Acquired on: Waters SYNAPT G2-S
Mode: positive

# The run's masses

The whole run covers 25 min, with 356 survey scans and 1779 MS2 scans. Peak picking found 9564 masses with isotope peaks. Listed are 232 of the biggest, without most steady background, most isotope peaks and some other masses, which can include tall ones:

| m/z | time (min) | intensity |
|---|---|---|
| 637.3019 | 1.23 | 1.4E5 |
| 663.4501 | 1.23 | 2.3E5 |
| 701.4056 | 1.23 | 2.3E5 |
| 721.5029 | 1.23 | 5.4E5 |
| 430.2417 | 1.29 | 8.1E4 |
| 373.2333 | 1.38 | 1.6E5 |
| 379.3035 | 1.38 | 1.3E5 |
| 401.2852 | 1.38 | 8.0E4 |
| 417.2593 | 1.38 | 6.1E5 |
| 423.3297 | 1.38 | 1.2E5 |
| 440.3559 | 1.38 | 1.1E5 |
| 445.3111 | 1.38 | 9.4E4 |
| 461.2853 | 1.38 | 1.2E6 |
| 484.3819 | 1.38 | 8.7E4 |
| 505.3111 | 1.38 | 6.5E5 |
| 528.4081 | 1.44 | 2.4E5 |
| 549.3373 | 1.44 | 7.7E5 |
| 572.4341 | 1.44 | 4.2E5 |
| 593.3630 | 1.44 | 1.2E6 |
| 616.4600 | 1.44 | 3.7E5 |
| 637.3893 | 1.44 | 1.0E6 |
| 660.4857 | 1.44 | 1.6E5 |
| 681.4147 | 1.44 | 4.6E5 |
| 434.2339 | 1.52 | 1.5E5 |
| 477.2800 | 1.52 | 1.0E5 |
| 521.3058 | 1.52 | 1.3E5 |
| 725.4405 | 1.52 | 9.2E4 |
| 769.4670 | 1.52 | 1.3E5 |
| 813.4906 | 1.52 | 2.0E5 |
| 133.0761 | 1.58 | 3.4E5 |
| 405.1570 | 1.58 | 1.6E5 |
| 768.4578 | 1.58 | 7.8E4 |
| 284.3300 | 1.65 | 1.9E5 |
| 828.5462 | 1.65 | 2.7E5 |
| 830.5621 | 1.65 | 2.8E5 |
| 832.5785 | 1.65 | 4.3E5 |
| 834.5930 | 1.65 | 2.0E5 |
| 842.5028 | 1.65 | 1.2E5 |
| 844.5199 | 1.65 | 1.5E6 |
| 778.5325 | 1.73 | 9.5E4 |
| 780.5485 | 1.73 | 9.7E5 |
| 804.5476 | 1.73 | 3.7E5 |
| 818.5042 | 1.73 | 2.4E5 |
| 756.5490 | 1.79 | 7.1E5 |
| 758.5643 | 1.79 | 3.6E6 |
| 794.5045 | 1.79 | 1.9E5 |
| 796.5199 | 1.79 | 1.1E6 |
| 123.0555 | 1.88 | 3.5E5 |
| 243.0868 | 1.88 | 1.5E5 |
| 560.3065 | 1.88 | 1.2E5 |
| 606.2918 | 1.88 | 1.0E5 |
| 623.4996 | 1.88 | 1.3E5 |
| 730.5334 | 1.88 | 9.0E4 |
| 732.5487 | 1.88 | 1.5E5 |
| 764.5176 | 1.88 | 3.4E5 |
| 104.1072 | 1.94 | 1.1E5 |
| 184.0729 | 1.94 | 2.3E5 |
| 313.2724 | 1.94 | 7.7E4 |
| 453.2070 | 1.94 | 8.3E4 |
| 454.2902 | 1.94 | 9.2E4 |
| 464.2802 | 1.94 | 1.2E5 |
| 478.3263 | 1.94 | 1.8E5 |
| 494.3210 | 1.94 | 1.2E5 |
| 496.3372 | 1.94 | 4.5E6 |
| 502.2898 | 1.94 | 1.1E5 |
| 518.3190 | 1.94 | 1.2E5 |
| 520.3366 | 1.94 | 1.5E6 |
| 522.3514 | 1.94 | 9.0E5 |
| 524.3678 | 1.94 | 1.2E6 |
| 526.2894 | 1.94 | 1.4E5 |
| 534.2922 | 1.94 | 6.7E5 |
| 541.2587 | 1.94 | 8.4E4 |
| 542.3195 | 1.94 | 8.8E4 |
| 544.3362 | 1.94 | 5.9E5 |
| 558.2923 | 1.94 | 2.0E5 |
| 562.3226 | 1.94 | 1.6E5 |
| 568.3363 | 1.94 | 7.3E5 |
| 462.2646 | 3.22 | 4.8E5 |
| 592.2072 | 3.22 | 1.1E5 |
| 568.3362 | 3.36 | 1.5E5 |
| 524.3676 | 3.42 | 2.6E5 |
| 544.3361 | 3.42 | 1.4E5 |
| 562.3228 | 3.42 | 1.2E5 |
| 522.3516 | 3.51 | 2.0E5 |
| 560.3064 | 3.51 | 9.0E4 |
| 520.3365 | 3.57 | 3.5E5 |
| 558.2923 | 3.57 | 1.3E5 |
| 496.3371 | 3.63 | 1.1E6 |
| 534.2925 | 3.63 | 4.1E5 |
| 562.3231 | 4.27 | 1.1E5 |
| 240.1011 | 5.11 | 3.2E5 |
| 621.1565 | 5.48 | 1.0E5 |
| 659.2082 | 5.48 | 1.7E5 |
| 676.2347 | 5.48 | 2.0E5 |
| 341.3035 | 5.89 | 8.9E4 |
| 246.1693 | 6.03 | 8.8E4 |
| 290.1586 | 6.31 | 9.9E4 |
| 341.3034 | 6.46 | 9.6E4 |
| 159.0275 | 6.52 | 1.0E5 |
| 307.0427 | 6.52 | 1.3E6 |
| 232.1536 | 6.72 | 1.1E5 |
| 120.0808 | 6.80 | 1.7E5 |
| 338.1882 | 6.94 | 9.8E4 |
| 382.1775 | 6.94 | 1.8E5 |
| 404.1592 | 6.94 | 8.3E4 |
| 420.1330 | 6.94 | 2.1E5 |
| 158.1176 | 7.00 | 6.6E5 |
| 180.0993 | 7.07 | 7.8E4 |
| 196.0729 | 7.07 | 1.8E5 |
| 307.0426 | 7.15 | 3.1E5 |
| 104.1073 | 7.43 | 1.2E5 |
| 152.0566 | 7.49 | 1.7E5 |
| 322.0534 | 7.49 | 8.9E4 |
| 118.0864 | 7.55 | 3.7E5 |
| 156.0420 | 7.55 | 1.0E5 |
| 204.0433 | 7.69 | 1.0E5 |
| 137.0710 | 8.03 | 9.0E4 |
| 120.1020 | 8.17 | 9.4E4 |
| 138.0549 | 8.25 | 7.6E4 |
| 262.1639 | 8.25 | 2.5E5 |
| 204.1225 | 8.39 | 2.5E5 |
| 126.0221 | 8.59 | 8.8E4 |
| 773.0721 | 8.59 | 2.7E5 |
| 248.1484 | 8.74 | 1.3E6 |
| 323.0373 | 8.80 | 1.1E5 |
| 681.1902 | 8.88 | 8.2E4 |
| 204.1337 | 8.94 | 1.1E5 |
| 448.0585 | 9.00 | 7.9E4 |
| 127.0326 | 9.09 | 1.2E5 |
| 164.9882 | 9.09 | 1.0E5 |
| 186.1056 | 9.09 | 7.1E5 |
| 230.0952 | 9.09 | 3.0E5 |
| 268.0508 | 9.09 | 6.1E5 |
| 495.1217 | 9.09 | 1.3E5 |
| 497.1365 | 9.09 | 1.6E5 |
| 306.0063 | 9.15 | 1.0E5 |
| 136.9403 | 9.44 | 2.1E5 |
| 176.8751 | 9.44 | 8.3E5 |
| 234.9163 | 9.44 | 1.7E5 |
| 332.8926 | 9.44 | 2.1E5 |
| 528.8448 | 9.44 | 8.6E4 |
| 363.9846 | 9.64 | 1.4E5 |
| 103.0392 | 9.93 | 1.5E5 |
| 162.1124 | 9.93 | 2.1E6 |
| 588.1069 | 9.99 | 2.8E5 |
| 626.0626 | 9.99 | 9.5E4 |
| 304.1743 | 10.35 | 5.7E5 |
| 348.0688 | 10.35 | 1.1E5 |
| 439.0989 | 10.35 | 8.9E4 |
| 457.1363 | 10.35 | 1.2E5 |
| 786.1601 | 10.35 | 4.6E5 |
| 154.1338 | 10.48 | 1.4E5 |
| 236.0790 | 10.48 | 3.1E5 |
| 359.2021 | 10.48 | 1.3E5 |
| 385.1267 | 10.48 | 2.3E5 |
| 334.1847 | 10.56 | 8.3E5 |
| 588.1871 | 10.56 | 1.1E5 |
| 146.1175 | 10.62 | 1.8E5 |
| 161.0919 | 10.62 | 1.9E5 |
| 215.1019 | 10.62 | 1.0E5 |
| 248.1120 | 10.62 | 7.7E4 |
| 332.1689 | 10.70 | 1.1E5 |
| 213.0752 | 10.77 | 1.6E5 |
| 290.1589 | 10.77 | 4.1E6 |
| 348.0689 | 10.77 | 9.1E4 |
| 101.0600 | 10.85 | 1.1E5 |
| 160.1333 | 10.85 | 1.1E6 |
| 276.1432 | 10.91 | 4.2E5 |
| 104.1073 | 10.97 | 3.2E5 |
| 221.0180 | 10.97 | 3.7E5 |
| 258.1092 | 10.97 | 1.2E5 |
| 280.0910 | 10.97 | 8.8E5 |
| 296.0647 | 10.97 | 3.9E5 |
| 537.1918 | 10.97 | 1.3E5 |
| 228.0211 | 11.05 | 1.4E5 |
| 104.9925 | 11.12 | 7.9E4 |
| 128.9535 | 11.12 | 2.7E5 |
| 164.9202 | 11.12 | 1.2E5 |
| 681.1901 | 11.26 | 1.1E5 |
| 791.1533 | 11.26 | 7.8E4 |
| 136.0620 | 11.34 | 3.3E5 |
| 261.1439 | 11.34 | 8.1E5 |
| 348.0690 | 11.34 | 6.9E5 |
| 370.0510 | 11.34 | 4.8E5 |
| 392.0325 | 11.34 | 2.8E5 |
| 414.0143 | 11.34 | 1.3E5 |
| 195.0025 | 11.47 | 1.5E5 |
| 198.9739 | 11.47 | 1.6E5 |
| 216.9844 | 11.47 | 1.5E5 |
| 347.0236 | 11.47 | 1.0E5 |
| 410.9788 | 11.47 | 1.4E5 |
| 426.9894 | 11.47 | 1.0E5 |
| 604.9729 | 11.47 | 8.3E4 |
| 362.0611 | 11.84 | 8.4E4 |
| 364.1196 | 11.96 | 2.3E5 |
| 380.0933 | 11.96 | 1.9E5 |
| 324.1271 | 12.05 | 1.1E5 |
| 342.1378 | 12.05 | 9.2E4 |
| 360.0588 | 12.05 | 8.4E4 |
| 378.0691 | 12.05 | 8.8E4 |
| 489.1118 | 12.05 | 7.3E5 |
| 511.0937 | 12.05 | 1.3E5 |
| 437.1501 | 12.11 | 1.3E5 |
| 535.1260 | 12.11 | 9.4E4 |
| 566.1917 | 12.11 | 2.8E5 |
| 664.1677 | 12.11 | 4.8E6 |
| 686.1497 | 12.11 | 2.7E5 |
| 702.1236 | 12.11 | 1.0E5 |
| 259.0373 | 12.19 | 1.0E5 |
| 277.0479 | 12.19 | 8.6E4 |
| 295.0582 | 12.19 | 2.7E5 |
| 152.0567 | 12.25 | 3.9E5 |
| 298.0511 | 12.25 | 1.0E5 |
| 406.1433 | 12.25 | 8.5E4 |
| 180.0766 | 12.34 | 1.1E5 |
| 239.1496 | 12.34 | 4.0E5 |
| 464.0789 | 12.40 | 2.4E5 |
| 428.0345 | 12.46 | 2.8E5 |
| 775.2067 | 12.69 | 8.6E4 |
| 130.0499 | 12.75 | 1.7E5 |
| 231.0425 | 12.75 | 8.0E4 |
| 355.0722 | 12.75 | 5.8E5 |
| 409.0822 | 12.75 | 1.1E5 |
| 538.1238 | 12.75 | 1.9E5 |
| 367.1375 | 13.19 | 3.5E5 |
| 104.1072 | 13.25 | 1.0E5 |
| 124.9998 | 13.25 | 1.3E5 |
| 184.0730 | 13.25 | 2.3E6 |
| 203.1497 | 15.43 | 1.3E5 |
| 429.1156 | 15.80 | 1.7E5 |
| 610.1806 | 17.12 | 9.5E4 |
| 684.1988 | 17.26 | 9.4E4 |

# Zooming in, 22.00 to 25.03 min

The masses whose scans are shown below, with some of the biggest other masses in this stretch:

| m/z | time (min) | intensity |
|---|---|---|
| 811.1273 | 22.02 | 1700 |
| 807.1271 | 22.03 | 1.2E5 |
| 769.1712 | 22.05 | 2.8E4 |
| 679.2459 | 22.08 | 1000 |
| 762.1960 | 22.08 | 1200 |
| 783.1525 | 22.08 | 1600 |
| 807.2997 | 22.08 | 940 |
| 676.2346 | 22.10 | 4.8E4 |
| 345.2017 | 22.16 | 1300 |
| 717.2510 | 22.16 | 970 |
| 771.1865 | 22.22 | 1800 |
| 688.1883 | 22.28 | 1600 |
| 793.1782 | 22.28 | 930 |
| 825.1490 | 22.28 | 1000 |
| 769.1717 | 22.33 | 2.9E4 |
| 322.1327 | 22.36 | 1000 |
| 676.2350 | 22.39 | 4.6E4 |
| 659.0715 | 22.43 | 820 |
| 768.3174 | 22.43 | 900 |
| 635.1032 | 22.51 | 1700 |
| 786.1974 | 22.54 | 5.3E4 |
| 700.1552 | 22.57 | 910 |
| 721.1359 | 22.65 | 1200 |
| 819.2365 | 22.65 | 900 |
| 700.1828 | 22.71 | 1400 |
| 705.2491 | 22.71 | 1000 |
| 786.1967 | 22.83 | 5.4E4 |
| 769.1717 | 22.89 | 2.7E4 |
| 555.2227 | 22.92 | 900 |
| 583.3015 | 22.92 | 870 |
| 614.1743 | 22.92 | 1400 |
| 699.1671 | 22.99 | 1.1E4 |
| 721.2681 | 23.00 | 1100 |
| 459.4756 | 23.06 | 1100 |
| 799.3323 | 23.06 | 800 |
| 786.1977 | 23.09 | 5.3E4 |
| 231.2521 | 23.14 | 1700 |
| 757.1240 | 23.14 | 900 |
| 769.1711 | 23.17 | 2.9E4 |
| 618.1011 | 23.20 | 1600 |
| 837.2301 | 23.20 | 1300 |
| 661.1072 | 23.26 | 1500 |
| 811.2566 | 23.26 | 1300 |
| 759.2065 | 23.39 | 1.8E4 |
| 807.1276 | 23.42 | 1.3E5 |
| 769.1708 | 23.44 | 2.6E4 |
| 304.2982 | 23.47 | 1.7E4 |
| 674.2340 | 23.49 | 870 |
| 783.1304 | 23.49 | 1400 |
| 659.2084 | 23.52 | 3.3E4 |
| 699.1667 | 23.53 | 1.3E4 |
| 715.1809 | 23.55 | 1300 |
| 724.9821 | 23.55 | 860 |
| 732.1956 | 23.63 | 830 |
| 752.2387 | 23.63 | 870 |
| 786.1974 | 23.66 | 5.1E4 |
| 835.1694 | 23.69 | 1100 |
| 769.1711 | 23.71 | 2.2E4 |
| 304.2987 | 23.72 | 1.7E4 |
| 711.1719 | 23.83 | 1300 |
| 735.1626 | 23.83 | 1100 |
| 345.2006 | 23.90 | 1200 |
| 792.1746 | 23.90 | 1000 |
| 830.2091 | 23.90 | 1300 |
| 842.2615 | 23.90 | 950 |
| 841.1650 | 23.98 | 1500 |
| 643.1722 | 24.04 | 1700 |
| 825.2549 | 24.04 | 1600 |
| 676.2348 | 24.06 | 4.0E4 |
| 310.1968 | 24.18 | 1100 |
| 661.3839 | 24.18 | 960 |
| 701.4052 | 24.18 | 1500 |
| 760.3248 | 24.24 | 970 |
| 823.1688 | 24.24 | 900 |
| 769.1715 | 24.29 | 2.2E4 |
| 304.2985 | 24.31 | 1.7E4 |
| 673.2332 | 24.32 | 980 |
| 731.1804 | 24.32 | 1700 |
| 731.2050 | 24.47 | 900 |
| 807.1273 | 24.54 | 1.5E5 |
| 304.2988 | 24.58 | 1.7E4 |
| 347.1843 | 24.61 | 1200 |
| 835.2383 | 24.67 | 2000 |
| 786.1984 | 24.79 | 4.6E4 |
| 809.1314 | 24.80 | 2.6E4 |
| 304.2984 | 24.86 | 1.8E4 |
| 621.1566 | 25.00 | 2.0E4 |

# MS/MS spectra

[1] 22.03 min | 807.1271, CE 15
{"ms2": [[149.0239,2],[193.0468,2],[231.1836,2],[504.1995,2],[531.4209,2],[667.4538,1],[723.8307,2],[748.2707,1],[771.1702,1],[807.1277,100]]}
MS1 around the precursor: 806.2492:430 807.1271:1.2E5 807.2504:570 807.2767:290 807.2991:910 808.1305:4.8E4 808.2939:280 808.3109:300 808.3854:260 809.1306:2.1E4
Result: Ion formula probably C40H32KO16+. This ion alone may not settle the call.

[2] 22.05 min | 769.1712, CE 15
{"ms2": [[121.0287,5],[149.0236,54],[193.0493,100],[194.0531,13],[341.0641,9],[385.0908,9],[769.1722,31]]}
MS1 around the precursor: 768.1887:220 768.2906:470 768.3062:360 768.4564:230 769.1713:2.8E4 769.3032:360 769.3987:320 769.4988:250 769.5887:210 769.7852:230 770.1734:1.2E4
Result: Tentatively O=C1OCCOC(=O)c2ccc(cc2)C(=O)OCCOC(=O)c2ccc(cc2)C(=O)OCCOC(=O)c2ccc(cc2)C(=O)OCCOC(=O)c2ccc1cc2 (C40H32O16, [M+H]+). Estimated probability 0.54.
Chance of each structure for C40H32O16 [M+H]+: O=C1OCCOC(=O)c2ccc(cc2)C(=O)OCCOC(=O)c2ccc(cc2)C(=O)OCCOC(=O)c2ccc(cc2)C(=O)OCCOC(=O)c2ccc1cc2: 0.54; something else: 0.46
Peak assignments: 121.0287: C7H5O2+; 385.0908: C20H17O8+; 769.1722: C40H33O16+ precursor

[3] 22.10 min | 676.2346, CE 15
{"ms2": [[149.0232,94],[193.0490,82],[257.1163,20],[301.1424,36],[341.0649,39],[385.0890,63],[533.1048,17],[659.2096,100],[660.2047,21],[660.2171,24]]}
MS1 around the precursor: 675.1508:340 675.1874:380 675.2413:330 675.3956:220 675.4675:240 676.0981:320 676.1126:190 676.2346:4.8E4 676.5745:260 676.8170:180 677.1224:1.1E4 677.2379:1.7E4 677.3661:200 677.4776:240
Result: No formula scored well. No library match.

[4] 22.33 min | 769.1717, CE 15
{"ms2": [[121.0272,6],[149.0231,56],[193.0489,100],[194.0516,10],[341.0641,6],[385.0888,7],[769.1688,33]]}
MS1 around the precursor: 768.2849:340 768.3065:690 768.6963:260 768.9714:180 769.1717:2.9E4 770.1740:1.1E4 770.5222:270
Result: Tentatively O=C1OCCOC(=O)c2ccc(cc2)C(=O)OCCOC(=O)c2ccc(cc2)C(=O)OCCOC(=O)c2ccc(cc2)C(=O)OCCOC(=O)c2ccc1cc2 (C40H32O16, [M+H]+). Estimated probability 0.54.
Chance of each structure for C40H32O16 [M+H]+: O=C1OCCOC(=O)c2ccc(cc2)C(=O)OCCOC(=O)c2ccc(cc2)C(=O)OCCOC(=O)c2ccc(cc2)C(=O)OCCOC(=O)c2ccc1cc2: 0.54; something else: 0.46

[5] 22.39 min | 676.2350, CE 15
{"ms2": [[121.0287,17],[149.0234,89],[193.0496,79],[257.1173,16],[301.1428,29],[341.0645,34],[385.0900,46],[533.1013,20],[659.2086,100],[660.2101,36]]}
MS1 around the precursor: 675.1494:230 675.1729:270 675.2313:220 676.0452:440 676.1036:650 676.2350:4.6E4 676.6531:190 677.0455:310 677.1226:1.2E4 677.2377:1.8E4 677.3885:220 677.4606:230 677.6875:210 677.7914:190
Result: No formula scored well. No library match.

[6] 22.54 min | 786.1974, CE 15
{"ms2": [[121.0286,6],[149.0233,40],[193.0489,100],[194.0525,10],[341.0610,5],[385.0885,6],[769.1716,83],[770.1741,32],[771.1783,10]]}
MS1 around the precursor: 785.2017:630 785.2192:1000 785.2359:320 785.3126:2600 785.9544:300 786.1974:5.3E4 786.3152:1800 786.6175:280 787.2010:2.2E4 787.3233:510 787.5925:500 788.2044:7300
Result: Ion formula probably C40H36NO16+. Estimated probability 0.84.
Peak assignments: 121.0286: C7H5O2+

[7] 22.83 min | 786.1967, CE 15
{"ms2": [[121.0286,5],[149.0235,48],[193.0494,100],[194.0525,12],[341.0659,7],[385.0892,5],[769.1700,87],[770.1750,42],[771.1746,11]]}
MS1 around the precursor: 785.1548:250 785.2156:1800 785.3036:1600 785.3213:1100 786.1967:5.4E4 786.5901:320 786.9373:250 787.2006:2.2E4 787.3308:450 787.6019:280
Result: Tentatively O=C1OCCOC(=O)c2ccc(cc2)C(=O)OCCOC(=O)c2ccc(cc2)C(=O)OCCOC(=O)c2ccc(cc2)C(=O)OCCOC(=O)c2ccc1cc2 (C40H32O16, [M+NH4]+).

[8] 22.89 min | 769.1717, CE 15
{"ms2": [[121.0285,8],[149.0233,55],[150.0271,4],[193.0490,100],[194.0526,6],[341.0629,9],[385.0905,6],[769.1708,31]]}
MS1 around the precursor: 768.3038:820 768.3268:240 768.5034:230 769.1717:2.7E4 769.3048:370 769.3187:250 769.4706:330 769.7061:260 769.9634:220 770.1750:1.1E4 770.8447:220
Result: Tentatively O=C1OCCOC(=O)c2ccc(cc2)C(=O)OCCOC(=O)c2ccc(cc2)C(=O)OCCOC(=O)c2ccc(cc2)C(=O)OCCOC(=O)c2ccc1cc2 (C40H32O16, [M+H]+). Estimated probability 0.54.
Chance of each structure for C40H32O16 [M+H]+: O=C1OCCOC(=O)c2ccc(cc2)C(=O)OCCOC(=O)c2ccc(cc2)C(=O)OCCOC(=O)c2ccc(cc2)C(=O)OCCOC(=O)c2ccc1cc2: 0.54; something else: 0.46
Peak assignments: 121.0285: C7H5O2+; 385.0905: C20H17O8+; 769.1708: C40H33O16+ precursor

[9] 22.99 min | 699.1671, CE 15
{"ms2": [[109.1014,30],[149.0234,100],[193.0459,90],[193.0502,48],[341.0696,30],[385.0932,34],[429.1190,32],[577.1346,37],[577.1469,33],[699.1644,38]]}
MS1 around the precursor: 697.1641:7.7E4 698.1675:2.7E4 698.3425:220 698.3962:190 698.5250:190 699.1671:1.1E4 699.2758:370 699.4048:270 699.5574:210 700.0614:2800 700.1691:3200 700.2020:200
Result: By mass alone: 109.1014 C8H13+. Ranked ion formulas (unconfirmed): C29H35N2O16S+, score 0.31. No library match.

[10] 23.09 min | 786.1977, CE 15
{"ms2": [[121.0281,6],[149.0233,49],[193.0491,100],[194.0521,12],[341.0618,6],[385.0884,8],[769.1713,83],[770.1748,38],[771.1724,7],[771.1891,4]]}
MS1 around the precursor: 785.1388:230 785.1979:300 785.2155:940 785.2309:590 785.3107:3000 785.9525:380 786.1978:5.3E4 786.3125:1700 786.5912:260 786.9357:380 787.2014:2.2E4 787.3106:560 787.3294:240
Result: Tentatively O=C1OCCOC(=O)c2ccc(cc2)C(=O)OCCOC(=O)c2ccc(cc2)C(=O)OCCOC(=O)c2ccc(cc2)C(=O)OCCOC(=O)c2ccc1cc2 (C40H32O16, [M+NH4]+). Estimated probability 0.53.
Chance of each structure for C40H32O16 [M+NH4]+: O=C1OCCOC(=O)c2ccc(cc2)C(=O)OCCOC(=O)c2ccc(cc2)C(=O)OCCOC(=O)c2ccc(cc2)C(=O)OCCOC(=O)c2ccc1cc2: 0.53; something else: 0.47
Peak assignments: 121.0281: C7H5O2+

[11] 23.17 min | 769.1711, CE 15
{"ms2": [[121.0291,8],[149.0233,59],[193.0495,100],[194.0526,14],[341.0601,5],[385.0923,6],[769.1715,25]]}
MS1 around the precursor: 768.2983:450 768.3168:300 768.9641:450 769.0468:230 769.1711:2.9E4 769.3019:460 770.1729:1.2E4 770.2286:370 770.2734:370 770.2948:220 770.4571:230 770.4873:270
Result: Tentatively O=C1OCCOC(=O)c2ccc(cc2)C(=O)OCCOC(=O)c2ccc(cc2)C(=O)OCCOC(=O)c2ccc(cc2)C(=O)OCCOC(=O)c2ccc1cc2 (C40H32O16, [M+H]+). Estimated probability 0.54.
Chance of each structure for C40H32O16 [M+H]+: O=C1OCCOC(=O)c2ccc(cc2)C(=O)OCCOC(=O)c2ccc(cc2)C(=O)OCCOC(=O)c2ccc(cc2)C(=O)OCCOC(=O)c2ccc1cc2: 0.54; something else: 0.46
Peak assignments: 121.0291: C7H5O2+; 385.0923: C20H17O8+; 769.1715: C40H33O16+ precursor

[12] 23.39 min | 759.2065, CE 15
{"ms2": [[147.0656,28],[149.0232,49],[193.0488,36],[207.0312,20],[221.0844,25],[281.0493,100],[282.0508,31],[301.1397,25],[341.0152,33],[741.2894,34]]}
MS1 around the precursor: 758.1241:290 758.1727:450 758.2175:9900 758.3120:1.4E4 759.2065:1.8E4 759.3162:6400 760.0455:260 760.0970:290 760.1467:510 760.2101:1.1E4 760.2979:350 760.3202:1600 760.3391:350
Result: By mass alone: 147.0656 C6H11O4+. No formula scored well. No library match.

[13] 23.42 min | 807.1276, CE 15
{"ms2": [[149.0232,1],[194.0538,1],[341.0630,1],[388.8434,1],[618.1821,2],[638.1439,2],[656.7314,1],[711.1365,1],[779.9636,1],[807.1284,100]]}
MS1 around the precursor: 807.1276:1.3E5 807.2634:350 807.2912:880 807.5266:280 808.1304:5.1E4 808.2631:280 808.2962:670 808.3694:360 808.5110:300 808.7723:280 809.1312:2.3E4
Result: Ion formula probably C40H32KO16+. This ion alone may not settle the call.

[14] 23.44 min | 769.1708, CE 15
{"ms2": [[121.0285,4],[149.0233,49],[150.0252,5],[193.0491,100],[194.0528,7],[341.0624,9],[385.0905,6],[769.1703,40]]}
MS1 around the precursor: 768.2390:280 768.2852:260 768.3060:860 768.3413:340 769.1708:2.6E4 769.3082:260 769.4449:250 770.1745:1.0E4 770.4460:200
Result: Tentatively O=C1OCCOC(=O)c2ccc(cc2)C(=O)OCCOC(=O)c2ccc(cc2)C(=O)OCCOC(=O)c2ccc(cc2)C(=O)OCCOC(=O)c2ccc1cc2 (C40H32O16, [M+H]+). Estimated probability 0.54.
Chance of each structure for C40H32O16 [M+H]+: O=C1OCCOC(=O)c2ccc(cc2)C(=O)OCCOC(=O)c2ccc(cc2)C(=O)OCCOC(=O)c2ccc(cc2)C(=O)OCCOC(=O)c2ccc1cc2: 0.54; something else: 0.46
Peak assignments: 121.0285: C7H5O2+; 385.0905: C20H17O8+; 769.1703: C40H33O16+ precursor

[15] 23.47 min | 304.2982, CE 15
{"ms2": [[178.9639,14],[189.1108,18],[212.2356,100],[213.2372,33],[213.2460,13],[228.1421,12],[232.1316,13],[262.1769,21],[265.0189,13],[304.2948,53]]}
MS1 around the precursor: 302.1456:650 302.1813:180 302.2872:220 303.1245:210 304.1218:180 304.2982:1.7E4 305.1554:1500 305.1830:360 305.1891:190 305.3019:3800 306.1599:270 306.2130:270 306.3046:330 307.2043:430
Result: Ion formula probably C21H38N+.

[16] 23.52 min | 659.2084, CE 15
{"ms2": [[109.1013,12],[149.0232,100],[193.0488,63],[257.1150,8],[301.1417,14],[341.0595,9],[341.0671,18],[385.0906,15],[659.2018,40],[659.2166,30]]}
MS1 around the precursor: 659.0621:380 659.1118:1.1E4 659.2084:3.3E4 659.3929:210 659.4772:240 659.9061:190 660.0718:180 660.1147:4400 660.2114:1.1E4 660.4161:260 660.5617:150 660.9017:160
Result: By mass alone: 109.1013 C8H13+. Ranked ion formulas (unconfirmed): C32H34F3N4O6S+, score 0.09. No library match.

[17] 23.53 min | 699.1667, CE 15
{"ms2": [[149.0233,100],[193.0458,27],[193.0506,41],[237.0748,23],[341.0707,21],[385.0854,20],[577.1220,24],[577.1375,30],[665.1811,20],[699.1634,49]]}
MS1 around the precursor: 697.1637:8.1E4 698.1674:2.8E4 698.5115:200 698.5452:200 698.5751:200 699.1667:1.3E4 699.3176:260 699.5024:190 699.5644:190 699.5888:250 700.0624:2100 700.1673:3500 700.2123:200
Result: No formula scored well. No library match.

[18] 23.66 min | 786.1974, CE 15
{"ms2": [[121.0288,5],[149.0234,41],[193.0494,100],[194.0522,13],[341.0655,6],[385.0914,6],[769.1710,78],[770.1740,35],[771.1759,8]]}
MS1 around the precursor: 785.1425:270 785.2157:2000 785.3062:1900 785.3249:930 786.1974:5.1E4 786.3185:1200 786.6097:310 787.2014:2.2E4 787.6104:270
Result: Ion formula probably C40H36NO16+. Estimated probability 0.84.
Peak assignments: 121.0288: C7H5O2+; 341.0655: C18H13O7+; 385.0914: C20H17O8+

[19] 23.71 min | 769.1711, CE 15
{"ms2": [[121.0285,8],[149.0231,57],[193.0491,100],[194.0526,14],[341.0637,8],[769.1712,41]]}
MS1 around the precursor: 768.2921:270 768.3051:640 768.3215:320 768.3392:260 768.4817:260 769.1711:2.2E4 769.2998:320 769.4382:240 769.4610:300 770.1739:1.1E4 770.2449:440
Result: Tentatively O=C1OCCOC(=O)c2ccc(cc2)C(=O)OCCOC(=O)c2ccc(cc2)C(=O)OCCOC(=O)c2ccc(cc2)C(=O)OCCOC(=O)c2ccc1cc2 (C40H32O16, [M+H]+). Estimated probability 0.54.
Chance of each structure for C40H32O16 [M+H]+: O=C1OCCOC(=O)c2ccc(cc2)C(=O)OCCOC(=O)c2ccc(cc2)C(=O)OCCOC(=O)c2ccc(cc2)C(=O)OCCOC(=O)c2ccc1cc2: 0.54; something else: 0.46
Peak assignments: 121.0285: C7H5O2+; 769.1712: C40H33O16+ precursor

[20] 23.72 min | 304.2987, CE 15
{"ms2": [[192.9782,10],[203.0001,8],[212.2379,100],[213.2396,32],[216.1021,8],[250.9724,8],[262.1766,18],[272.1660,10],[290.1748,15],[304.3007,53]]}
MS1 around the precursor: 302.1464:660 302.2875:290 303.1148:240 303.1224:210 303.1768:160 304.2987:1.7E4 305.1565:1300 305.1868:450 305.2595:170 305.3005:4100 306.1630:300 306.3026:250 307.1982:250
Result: Tentatively Benzododecinium, CCCCCCCCCCCC[N+](C)(C)Cc1ccccc1 or a related isomer (C21H38N, [M]+). Estimated probability 0.58.
Peak assignments: 212.2379: C14H30N+; 304.3007: C21H38N+ precursor

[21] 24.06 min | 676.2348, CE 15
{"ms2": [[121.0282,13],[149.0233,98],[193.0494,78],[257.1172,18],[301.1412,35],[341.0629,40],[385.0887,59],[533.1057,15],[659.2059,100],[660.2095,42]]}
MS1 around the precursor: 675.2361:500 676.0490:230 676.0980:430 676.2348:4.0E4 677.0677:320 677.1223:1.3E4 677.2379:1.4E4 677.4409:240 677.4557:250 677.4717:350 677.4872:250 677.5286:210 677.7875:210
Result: No formula scored well. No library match.

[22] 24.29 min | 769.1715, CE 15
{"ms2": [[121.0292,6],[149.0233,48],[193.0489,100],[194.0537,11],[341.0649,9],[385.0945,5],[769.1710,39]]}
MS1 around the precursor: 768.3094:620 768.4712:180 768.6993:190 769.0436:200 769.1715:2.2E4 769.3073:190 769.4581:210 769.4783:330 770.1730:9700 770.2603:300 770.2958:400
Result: Tentatively O=C1OCCOC(=O)c2ccc(cc2)C(=O)OCCOC(=O)c2ccc(cc2)C(=O)OCCOC(=O)c2ccc(cc2)C(=O)OCCOC(=O)c2ccc1cc2 (C40H32O16, [M+H]+). Estimated probability 0.54.
Chance of each structure for C40H32O16 [M+H]+: O=C1OCCOC(=O)c2ccc(cc2)C(=O)OCCOC(=O)c2ccc(cc2)C(=O)OCCOC(=O)c2ccc(cc2)C(=O)OCCOC(=O)c2ccc1cc2: 0.54; something else: 0.46
Peak assignments: 121.0292: C7H5O2+; 341.0649: C18H13O7+; 769.1710: C40H33O16+ precursor

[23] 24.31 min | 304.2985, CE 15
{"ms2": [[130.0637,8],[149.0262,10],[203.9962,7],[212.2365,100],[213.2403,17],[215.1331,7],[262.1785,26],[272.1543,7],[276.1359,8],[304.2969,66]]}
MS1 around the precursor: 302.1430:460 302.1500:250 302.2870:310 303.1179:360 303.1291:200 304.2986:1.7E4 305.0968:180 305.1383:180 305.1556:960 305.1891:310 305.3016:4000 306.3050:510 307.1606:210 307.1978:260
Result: Tentatively Benzododecinium, CCCCCCCCCCCC[N+](C)(C)Cc1ccccc1 or a related isomer (C21H38N, [M]+). Estimated probability 0.58.
Peak assignments: 212.2365: C14H30N+; 304.2969: C21H38N+ precursor

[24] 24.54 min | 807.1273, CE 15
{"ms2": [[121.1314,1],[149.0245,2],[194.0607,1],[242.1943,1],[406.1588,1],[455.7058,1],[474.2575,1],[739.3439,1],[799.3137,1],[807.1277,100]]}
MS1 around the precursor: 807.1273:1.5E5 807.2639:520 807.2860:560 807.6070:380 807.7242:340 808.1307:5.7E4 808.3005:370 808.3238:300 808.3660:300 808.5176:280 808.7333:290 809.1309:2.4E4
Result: Ion formula probably C40H32KO16+. This ion alone may not settle the call.

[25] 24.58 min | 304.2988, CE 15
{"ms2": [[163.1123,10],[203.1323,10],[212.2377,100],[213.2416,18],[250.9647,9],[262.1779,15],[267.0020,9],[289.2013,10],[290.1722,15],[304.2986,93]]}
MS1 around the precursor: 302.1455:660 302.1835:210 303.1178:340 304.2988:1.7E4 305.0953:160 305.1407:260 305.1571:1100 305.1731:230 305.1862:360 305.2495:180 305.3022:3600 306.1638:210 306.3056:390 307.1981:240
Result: Tentatively Benzododecinium, CCCCCCCCCCCC[N+](C)(C)Cc1ccccc1 or a related isomer (C21H38N, [M]+). Estimated probability 0.70.
Chance of each structure for C21H38N [M]+: Benzododecinium, CCCCCCCCCCCC[N+](C)(C)Cc1ccccc1: 0.38; something else: 0.62
Peak assignments: 212.2377: C14H30N+; 304.2986: C21H38N+ precursor

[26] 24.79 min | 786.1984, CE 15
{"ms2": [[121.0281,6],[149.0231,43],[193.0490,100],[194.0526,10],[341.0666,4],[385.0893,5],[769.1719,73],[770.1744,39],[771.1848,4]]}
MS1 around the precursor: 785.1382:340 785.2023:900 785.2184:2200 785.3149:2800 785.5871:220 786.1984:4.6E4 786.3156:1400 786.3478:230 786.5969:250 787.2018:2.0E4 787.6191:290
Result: Ion formula probably C40H36NO16+. Estimated probability 0.84.
Peak assignments: 121.0281: C7H5O2+; 341.0666: C18H13O7+; 770.1744: C39H32NO16+

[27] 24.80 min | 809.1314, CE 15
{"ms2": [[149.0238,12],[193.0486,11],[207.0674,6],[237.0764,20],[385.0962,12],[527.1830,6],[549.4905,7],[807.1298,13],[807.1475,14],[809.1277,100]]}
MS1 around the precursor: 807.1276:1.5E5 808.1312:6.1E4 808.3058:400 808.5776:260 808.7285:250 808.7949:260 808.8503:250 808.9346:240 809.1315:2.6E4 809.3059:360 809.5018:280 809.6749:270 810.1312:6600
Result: No formula scored well. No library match.

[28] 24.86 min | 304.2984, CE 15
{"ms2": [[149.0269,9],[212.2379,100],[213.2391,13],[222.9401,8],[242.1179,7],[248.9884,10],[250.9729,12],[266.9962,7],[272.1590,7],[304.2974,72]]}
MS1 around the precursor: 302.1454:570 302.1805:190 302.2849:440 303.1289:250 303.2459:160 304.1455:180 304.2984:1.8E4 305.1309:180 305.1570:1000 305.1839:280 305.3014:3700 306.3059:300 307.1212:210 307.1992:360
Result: Tentatively Benzododecinium, CCCCCCCCCCCC[N+](C)(C)Cc1ccccc1 or a related isomer (C21H38N, [M]+). Estimated probability 0.58. Class: Benzene and substituted derivatives.
Peak assignments: 212.2379: C14H30N+; 304.2974: C21H38N+ precursor

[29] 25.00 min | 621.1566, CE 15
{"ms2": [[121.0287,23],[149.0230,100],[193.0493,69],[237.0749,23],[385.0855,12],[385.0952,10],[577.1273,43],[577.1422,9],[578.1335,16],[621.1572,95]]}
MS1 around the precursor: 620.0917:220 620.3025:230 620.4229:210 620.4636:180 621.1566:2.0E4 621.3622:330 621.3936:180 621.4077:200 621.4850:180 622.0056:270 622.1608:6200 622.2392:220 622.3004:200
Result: Tentatively O=C1OCCOCCOC(=O)c2ccc(cc2)C(=O)OCCOC(=O)c2ccc(cc2)C(=O)OCCOC(=O)c2ccc1cc2 (C32H28O13, [M+H]+). Estimated probability 0.56.
Chance of each structure for C32H28O13 [M+H]+: O=C1OCCOCCOC(=O)c2ccc(cc2)C(=O)OCCOC(=O)c2ccc(cc2)C(=O)OCCOC(=O)c2ccc1cc2: 0.56; something else: 0.44
Peak assignments: 121.0287: C7H5O2+; 237.0749: C12H13O5+; 621.1572: C32H29O13+ precursor

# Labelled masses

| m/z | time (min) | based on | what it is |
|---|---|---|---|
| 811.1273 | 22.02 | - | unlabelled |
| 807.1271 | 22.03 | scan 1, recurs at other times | tentatively C40H32KO16+ (perhaps background, or a peak's tail) |
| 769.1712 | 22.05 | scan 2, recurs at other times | tentatively O=C1OCCOC(=O)c2ccc(cc2)C(=O)OCCOC(=O)c2ccc(cc2)C(=O)OCCOC(=O)c2ccc(cc2)C(=O)OCCOC(=O)c2ccc1cc2, C40H32O16 [M+H]+, usually a lab contaminant (perhaps background, or a peak's tail) |
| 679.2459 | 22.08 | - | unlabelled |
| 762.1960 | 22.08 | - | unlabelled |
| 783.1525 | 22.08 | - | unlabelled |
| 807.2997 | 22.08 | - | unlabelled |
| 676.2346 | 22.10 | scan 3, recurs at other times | unlabelled (perhaps background, or a peak's tail) |
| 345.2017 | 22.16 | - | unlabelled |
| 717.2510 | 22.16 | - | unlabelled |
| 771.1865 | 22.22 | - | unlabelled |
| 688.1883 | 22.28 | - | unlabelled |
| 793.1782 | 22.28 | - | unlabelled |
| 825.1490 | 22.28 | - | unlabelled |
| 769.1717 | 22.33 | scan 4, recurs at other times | tentatively O=C1OCCOC(=O)c2ccc(cc2)C(=O)OCCOC(=O)c2ccc(cc2)C(=O)OCCOC(=O)c2ccc(cc2)C(=O)OCCOC(=O)c2ccc1cc2, C40H32O16 [M+H]+, usually a lab contaminant (perhaps background, or a peak's tail) |
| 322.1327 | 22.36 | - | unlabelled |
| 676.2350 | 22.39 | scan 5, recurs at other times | unlabelled (perhaps background, or a peak's tail) |
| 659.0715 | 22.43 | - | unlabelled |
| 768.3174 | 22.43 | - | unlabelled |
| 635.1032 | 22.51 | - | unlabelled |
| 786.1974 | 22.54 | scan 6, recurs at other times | tentatively C40H36NO16+ (perhaps background, or a peak's tail) |
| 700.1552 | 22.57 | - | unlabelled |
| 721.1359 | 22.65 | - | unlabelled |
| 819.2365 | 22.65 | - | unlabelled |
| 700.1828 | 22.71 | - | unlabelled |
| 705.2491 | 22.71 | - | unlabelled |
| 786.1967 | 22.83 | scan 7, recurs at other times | tentatively O=C1OCCOC(=O)c2ccc(cc2)C(=O)OCCOC(=O)c2ccc(cc2)C(=O)OCCOC(=O)c2ccc(cc2)C(=O)OCCOC(=O)c2ccc1cc2, C40H32O16 [M+NH4]+, usually a lab contaminant (perhaps background, or a peak's tail) |
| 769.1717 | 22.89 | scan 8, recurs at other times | tentatively O=C1OCCOC(=O)c2ccc(cc2)C(=O)OCCOC(=O)c2ccc(cc2)C(=O)OCCOC(=O)c2ccc(cc2)C(=O)OCCOC(=O)c2ccc1cc2, C40H32O16 [M+H]+, usually a lab contaminant (perhaps background, or a peak's tail) |
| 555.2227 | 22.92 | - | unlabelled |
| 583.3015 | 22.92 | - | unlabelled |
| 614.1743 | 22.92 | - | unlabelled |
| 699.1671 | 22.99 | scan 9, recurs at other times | unlabelled (perhaps background, or a peak's tail) |
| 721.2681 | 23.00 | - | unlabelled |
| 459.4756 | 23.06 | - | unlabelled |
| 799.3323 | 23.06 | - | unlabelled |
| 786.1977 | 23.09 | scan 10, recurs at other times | tentatively O=C1OCCOC(=O)c2ccc(cc2)C(=O)OCCOC(=O)c2ccc(cc2)C(=O)OCCOC(=O)c2ccc(cc2)C(=O)OCCOC(=O)c2ccc1cc2, C40H32O16 [M+NH4]+, usually a lab contaminant (perhaps background, or a peak's tail) |
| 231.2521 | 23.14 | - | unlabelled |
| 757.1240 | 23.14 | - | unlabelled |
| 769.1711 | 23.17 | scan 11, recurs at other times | tentatively O=C1OCCOC(=O)c2ccc(cc2)C(=O)OCCOC(=O)c2ccc(cc2)C(=O)OCCOC(=O)c2ccc(cc2)C(=O)OCCOC(=O)c2ccc1cc2, C40H32O16 [M+H]+, usually a lab contaminant (perhaps background, or a peak's tail) |
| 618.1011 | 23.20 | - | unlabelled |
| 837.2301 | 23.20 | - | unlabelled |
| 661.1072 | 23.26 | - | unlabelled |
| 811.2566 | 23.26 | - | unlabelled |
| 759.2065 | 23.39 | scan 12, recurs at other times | unlabelled (perhaps background, or a peak's tail) |
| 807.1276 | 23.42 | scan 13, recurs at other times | tentatively C40H32KO16+ (perhaps background, or a peak's tail) |
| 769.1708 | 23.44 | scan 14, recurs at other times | tentatively O=C1OCCOC(=O)c2ccc(cc2)C(=O)OCCOC(=O)c2ccc(cc2)C(=O)OCCOC(=O)c2ccc(cc2)C(=O)OCCOC(=O)c2ccc1cc2, C40H32O16 [M+H]+, usually a lab contaminant (perhaps background, or a peak's tail) |
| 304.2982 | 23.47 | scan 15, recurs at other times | tentatively C21H38N+ (perhaps background, or a peak's tail) |
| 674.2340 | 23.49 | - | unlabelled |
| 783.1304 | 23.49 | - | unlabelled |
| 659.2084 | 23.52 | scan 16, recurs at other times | unlabelled (perhaps background, or a peak's tail) |
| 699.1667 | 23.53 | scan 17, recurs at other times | unlabelled (perhaps background, or a peak's tail) |
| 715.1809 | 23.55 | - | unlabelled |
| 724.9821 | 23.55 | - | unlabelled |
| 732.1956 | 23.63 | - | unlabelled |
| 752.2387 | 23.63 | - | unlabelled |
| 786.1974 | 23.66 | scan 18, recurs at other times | tentatively C40H36NO16+ (perhaps background, or a peak's tail) |
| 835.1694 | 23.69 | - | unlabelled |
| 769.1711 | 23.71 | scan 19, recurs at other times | tentatively O=C1OCCOC(=O)c2ccc(cc2)C(=O)OCCOC(=O)c2ccc(cc2)C(=O)OCCOC(=O)c2ccc(cc2)C(=O)OCCOC(=O)c2ccc1cc2, C40H32O16 [M+H]+, usually a lab contaminant (perhaps background, or a peak's tail) |
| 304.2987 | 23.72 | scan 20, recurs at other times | tentatively Benzododecinium or an isomer, C21H38N [M]+, usually a lab contaminant (perhaps background, or a peak's tail) |
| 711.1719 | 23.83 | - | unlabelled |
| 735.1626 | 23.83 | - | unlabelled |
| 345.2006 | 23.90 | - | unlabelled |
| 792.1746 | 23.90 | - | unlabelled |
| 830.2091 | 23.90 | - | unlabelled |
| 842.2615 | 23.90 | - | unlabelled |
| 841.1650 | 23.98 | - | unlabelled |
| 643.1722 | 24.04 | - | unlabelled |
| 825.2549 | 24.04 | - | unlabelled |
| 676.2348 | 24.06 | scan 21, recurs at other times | unlabelled (perhaps background, or a peak's tail) |
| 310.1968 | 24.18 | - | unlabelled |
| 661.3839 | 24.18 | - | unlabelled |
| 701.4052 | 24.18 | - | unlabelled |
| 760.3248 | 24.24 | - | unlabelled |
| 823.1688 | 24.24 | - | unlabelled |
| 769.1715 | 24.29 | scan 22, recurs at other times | tentatively O=C1OCCOC(=O)c2ccc(cc2)C(=O)OCCOC(=O)c2ccc(cc2)C(=O)OCCOC(=O)c2ccc(cc2)C(=O)OCCOC(=O)c2ccc1cc2, C40H32O16 [M+H]+, usually a lab contaminant (perhaps background, or a peak's tail) |
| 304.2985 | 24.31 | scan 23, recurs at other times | tentatively Benzododecinium or an isomer, C21H38N [M]+, usually a lab contaminant (perhaps background, or a peak's tail) |
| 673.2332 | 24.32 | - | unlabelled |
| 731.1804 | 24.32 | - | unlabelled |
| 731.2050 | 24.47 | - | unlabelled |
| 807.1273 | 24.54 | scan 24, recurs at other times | tentatively C40H32KO16+ (perhaps background, or a peak's tail) |
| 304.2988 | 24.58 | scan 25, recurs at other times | tentatively Benzododecinium or an isomer, C21H38N [M]+, usually a lab contaminant (perhaps background, or a peak's tail) |
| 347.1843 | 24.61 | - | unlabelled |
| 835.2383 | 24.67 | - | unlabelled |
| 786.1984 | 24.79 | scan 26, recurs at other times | tentatively C40H36NO16+ (perhaps background, or a peak's tail) |
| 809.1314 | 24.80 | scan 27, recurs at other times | unlabelled (perhaps background, or a peak's tail) |
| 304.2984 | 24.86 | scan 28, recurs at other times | tentatively Benzododecinium or an isomer, C21H38N [M]+, usually a lab contaminant (perhaps background, or a peak's tail) |
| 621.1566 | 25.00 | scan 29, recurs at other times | tentatively O=C1OCCOCCOC(=O)c2ccc(cc2)C(=O)OCCOC(=O)c2ccc(cc2)C(=O)OCCOC(=O)c2ccc1cc2, C32H28O13 [M+H]+, usually a lab contaminant (perhaps background, or a peak's tail) |